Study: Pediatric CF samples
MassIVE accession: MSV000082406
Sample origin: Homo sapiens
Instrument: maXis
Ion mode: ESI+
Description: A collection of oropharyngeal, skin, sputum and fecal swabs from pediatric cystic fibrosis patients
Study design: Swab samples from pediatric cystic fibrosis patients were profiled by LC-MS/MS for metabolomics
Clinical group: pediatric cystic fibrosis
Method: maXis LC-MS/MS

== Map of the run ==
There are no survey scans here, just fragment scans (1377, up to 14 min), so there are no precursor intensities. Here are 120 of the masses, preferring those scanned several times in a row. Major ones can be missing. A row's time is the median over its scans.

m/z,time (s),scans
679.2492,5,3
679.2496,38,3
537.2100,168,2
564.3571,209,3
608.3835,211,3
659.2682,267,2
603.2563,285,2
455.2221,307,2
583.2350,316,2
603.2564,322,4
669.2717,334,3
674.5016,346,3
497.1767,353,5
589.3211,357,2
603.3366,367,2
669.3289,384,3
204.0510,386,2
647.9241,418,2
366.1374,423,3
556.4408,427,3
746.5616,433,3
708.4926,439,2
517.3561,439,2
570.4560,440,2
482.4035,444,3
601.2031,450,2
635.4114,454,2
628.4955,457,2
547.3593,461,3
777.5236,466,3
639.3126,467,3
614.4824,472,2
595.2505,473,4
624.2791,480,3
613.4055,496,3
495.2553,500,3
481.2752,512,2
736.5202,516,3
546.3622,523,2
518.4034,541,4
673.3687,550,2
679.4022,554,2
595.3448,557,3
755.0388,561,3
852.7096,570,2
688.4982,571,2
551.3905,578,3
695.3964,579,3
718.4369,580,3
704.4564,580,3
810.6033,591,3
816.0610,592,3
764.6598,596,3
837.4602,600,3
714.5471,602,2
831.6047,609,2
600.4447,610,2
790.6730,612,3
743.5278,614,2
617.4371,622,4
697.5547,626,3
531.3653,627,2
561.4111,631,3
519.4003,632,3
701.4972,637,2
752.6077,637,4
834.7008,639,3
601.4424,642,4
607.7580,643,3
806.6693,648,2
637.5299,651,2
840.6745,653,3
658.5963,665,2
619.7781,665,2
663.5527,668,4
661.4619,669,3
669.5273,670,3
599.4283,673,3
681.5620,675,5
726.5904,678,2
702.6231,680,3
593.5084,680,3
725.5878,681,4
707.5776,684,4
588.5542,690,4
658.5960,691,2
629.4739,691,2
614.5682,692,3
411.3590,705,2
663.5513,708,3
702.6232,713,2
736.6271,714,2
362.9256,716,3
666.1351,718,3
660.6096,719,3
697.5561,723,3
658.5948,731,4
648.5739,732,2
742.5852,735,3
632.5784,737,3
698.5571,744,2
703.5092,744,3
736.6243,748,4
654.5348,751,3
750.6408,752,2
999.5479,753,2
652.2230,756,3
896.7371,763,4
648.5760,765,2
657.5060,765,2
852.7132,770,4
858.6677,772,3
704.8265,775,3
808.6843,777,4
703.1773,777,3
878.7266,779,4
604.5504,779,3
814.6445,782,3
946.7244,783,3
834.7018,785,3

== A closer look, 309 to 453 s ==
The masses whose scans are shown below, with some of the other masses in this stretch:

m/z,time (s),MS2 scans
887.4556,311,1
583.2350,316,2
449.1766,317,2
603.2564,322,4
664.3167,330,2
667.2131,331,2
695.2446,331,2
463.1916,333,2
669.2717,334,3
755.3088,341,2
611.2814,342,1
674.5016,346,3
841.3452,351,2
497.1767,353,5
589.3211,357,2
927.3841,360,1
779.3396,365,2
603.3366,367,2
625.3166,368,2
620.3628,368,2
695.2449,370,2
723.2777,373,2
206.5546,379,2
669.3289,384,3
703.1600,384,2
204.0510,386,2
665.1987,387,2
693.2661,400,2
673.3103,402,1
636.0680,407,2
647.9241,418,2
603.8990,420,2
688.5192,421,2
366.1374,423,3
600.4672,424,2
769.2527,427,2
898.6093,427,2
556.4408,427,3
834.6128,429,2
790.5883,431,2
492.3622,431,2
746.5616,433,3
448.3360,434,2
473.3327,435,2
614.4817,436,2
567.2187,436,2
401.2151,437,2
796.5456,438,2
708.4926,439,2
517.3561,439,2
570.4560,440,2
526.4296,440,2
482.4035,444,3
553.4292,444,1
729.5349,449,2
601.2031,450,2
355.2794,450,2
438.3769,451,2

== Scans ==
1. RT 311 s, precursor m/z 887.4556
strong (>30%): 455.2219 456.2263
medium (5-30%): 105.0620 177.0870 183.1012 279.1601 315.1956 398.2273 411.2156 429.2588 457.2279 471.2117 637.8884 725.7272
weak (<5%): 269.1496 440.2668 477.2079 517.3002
Ion formula probably C42H72NaO18+.
Assigned peaks: 183.1012 C10H15O3+ | 269.1496 C16H22NaO2+ | 315.1956 C20H27O3+ | 411.2156 C25H31O5+ | 429.2588 C24H38NaO5+ | 477.2079 C23H34NaO9+ | 517.3002 C26H45O10+

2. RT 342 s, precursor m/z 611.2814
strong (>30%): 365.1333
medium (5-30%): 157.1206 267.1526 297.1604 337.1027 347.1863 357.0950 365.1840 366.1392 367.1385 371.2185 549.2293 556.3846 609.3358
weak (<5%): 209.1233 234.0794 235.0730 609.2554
Ion formula probably C33H40N4NaO6+. The call may need more than this one scan.
Chance of each structure for C33H40N4O6 [M+Na]+: C=CC1=C(C)C(Cc2[nH]c(Cc3[nH]c(CC4NC(=O)C(C)=C4C=C)c(C)c3CCC(=O)O)c(CCC(=O)O)c2C)NC1=O: 0.29 | none of these: 0.71
Assigned peaks: 209.1233 C6H17N4O4+ | 235.0730 C14H12NaO2+ | 337.1027 C18H18NaO5+ | 347.1863 C21H23N4O+ | 357.0950 C18H14N4NaO3+

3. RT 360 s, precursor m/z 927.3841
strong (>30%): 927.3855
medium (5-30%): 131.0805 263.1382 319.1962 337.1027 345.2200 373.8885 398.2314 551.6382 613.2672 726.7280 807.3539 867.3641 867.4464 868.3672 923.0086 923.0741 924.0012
Precursor loses C2H4O2 to 867.3641. Small ions: 131.0805 C5H11N2O2+. No confident formula. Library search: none.

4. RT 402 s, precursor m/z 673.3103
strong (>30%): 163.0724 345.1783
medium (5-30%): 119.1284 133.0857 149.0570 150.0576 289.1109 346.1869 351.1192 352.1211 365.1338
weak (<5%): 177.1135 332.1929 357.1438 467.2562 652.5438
Small ions: 133.0857 C6H13O3+, 119.1284 C4H15N4+. No confident formula. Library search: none.

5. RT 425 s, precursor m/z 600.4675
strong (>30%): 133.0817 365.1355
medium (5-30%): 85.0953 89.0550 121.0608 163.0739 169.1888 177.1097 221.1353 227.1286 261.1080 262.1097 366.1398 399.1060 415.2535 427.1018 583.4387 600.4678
Ion formula C30H66NO10+; adduct and structure open. Some main peaks are unassigned, so the spectrum may be mixed.

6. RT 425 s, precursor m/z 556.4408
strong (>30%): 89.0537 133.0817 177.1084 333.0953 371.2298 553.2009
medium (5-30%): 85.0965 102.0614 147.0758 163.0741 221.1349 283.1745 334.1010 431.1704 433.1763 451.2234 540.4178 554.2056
Ion C28H62NO9+, likely [M+NH4]+ of C28H58O9; structure open. Some main peaks are unassigned, so the spectrum may be mixed.

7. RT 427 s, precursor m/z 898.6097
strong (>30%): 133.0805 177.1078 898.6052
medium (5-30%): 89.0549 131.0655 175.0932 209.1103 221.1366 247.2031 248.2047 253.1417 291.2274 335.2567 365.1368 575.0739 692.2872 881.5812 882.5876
Ion formula probably C45H88NO16+. This scan alone may not settle the call. Some main peaks are unassigned, so the spectrum may be mixed.

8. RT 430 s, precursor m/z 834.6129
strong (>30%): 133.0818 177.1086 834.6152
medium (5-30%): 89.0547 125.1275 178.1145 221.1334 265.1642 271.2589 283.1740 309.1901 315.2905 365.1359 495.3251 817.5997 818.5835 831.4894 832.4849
Ion formula probably C41H88NO15+. Some main peaks are unassigned, so the spectrum may be mixed.

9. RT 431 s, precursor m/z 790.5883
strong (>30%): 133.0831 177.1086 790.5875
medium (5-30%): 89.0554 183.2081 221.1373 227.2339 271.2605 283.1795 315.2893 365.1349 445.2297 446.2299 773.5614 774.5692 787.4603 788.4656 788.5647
Ion formula probably C39H84NO14+. This scan alone may not settle the call.

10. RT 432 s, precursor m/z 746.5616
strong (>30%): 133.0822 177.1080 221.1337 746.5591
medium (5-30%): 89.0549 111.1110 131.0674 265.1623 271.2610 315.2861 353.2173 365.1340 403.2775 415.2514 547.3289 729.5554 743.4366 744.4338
Ion formula probably C37H80NO13+. This scan alone may not settle the call. Some main peaks are unassigned, so the spectrum may be mixed.

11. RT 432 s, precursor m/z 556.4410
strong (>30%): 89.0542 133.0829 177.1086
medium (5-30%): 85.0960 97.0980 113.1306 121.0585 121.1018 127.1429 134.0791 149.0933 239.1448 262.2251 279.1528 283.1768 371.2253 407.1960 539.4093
Ion C28H62NO9+, likely [M+NH4]+ of C28H58O9; structure open. Some main peaks are unassigned, so the spectrum may be mixed.

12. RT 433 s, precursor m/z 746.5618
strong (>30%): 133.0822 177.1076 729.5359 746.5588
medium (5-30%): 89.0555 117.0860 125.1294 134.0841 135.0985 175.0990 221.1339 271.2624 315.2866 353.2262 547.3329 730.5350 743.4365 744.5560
Ion formula probably C37H80NO13+. This scan alone may not settle the call. Some main peaks are unassigned, so the spectrum may be mixed.

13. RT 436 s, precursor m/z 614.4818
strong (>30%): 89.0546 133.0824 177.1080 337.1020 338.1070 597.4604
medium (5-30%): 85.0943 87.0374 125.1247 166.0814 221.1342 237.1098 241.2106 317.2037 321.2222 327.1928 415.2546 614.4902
Ion formula probably C31H68NO10+. Some main peaks are unassigned, so the spectrum may be mixed.

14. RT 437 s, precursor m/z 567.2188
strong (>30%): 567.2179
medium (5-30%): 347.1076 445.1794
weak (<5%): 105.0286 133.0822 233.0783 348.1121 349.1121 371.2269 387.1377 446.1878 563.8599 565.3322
Ion C29H36NaO10+, likely [M+Na]+ of C29H36O10; structure open.
Assigned peaks: 233.0783 C11H14NaO4+ | 347.1076 C16H20NaO7+ | 446.1878 C22H31NaO8+• | 567.2179 C29H36NaO10+ precursor

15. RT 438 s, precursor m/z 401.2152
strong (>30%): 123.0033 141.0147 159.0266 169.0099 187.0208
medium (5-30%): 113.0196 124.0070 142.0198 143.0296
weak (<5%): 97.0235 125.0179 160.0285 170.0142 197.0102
Ion C20H33O8+, likely [M+H]+ of C20H32O8; structure open. Some main peaks are unassigned, so the spectrum may be mixed.

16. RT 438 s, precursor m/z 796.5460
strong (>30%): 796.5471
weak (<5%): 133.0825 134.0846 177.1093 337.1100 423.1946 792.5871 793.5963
Ion formula probably C44H79NO9P+. This scan alone may not settle the call.

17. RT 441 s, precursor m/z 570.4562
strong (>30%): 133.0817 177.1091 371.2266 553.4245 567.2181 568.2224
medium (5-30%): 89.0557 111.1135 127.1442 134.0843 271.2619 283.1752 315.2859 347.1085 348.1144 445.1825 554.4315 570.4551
Ion formula probably C29H64NO9+. This scan alone may not settle the call. Some main peaks are unassigned, so the spectrum may be mixed.

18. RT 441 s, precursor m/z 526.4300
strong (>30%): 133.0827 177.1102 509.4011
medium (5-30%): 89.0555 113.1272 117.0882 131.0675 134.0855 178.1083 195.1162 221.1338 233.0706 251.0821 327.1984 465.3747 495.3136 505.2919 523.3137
Ion formula probably C27H60NO8+. This scan alone may not settle the call. Some main peaks are unassigned, so the spectrum may be mixed.

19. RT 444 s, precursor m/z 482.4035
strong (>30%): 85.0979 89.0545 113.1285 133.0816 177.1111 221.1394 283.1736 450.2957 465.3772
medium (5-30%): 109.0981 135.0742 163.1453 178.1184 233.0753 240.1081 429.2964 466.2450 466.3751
Ion formula C25H56NO7+; adduct and structure open. This scan alone may not settle the call. Some main peaks are unassigned, so the spectrum may be mixed.

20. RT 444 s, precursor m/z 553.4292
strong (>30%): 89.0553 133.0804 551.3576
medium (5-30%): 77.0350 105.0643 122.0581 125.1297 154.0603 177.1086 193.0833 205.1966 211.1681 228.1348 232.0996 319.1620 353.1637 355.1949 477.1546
Ion formula probably C29H61O9+. This scan alone may not settle the call. Some main peaks are unassigned, so the spectrum may be mixed.

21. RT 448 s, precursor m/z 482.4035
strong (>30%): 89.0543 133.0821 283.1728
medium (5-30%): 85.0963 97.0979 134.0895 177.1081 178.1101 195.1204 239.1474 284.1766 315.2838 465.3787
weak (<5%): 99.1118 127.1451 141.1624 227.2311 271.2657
Ion formula C25H56NO7+; adduct and structure open. This scan alone may not settle the call. Some main peaks are unassigned, so the spectrum may be mixed.

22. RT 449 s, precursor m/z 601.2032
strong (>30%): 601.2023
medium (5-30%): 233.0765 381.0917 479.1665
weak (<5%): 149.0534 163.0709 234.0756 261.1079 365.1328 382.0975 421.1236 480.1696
Ion formula probably C32H34NaO10+. This scan alone may not settle the call.
Assigned peaks: 233.0765 C11H14NaO4+ | 261.1079 C13H18NaO4+ | 365.1328 C29H17+ | 381.0917 C19H18NaO7+ | 421.1236 C22H22NaO7+ (C10H12O3 lost) | 601.2023 C32H34NaO10+ precursor

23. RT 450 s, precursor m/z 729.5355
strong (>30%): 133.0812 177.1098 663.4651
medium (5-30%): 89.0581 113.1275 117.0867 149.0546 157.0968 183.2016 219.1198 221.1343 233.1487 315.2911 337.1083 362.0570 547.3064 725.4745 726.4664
Ion formula probably C37H77O13+. This scan alone may not settle the call. Some main peaks are unassigned, so the spectrum may be mixed.

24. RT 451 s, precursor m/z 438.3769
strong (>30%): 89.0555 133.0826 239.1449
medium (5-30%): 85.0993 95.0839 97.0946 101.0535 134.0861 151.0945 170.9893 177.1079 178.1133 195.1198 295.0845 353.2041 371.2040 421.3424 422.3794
Ion C23H52NO6+, likely [M+NH4]+ of C23H48O6; structure open. Some main peaks are unassigned, so the spectrum may be mixed.

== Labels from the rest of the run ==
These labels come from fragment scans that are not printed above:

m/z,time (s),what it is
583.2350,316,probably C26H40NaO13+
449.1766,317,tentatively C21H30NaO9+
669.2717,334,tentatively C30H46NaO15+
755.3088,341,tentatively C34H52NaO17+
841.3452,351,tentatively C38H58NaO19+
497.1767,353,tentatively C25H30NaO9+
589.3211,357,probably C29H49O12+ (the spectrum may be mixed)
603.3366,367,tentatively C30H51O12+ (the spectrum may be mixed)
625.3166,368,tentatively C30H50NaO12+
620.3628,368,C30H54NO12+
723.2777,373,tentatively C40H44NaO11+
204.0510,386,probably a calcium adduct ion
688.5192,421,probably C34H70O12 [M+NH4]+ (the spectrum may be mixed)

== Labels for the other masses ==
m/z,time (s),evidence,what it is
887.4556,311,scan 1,tentatively C42H72NaO18+
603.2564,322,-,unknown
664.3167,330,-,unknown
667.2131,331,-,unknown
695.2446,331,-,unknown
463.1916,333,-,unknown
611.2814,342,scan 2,tentatively C33H40N4NaO6+
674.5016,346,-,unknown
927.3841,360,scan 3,unknown
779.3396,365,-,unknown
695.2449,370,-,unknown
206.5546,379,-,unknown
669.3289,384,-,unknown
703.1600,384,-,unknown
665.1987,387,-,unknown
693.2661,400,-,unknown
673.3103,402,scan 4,unknown
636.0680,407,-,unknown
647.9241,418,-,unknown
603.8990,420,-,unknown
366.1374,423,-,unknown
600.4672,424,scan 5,probably C30H66NO10+ (the spectrum may be mixed)
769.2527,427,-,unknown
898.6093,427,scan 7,tentatively C45H88NO16+ (the spectrum may be mixed)
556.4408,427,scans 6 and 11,probably C28H58O9 [M+NH4]+ (the spectrum may be mixed)
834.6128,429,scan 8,tentatively C41H88NO15+ (the spectrum may be mixed)
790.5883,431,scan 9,tentatively C39H84NO14+
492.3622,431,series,"probably an ethoxylated polymer, in a series 44.026 Da apart in neutral mass"
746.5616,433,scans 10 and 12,tentatively C37H80NO13+ (the spectrum may be mixed)
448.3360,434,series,"probably an ethoxylated polymer, in a series 44.026 Da apart in neutral mass"
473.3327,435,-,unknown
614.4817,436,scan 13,"tentatively C31H68NO10+ (the spectrum may be mixed), in a PEG-type series, so probably a contaminant"
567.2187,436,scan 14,probably C29H36O10 [M+Na]+
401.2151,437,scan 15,probably C20H32O8 [M+H]+ (the spectrum may be mixed)
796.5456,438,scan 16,tentatively C44H79NO9P+
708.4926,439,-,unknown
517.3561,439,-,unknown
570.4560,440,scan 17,"tentatively C29H64NO9+ (the spectrum may be mixed), in a PEG-type series, so probably a contaminant"
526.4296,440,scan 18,"tentatively C27H60NO8+ (the spectrum may be mixed), in a PEG-type series, so probably a contaminant"
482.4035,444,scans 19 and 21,"probably C25H56NO7+ (the spectrum may be mixed), in a PEG-type series, so probably a contaminant"
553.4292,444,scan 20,tentatively C29H61O9+ (the spectrum may be mixed)
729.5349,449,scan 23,tentatively C37H77O13+ (the spectrum may be mixed)
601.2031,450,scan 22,tentatively C32H34NaO10+
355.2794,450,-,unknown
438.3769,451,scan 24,"probably C23H48O6 [M+NH4]+ (the spectrum may be mixed), in a PEG-type series, so probably a contaminant"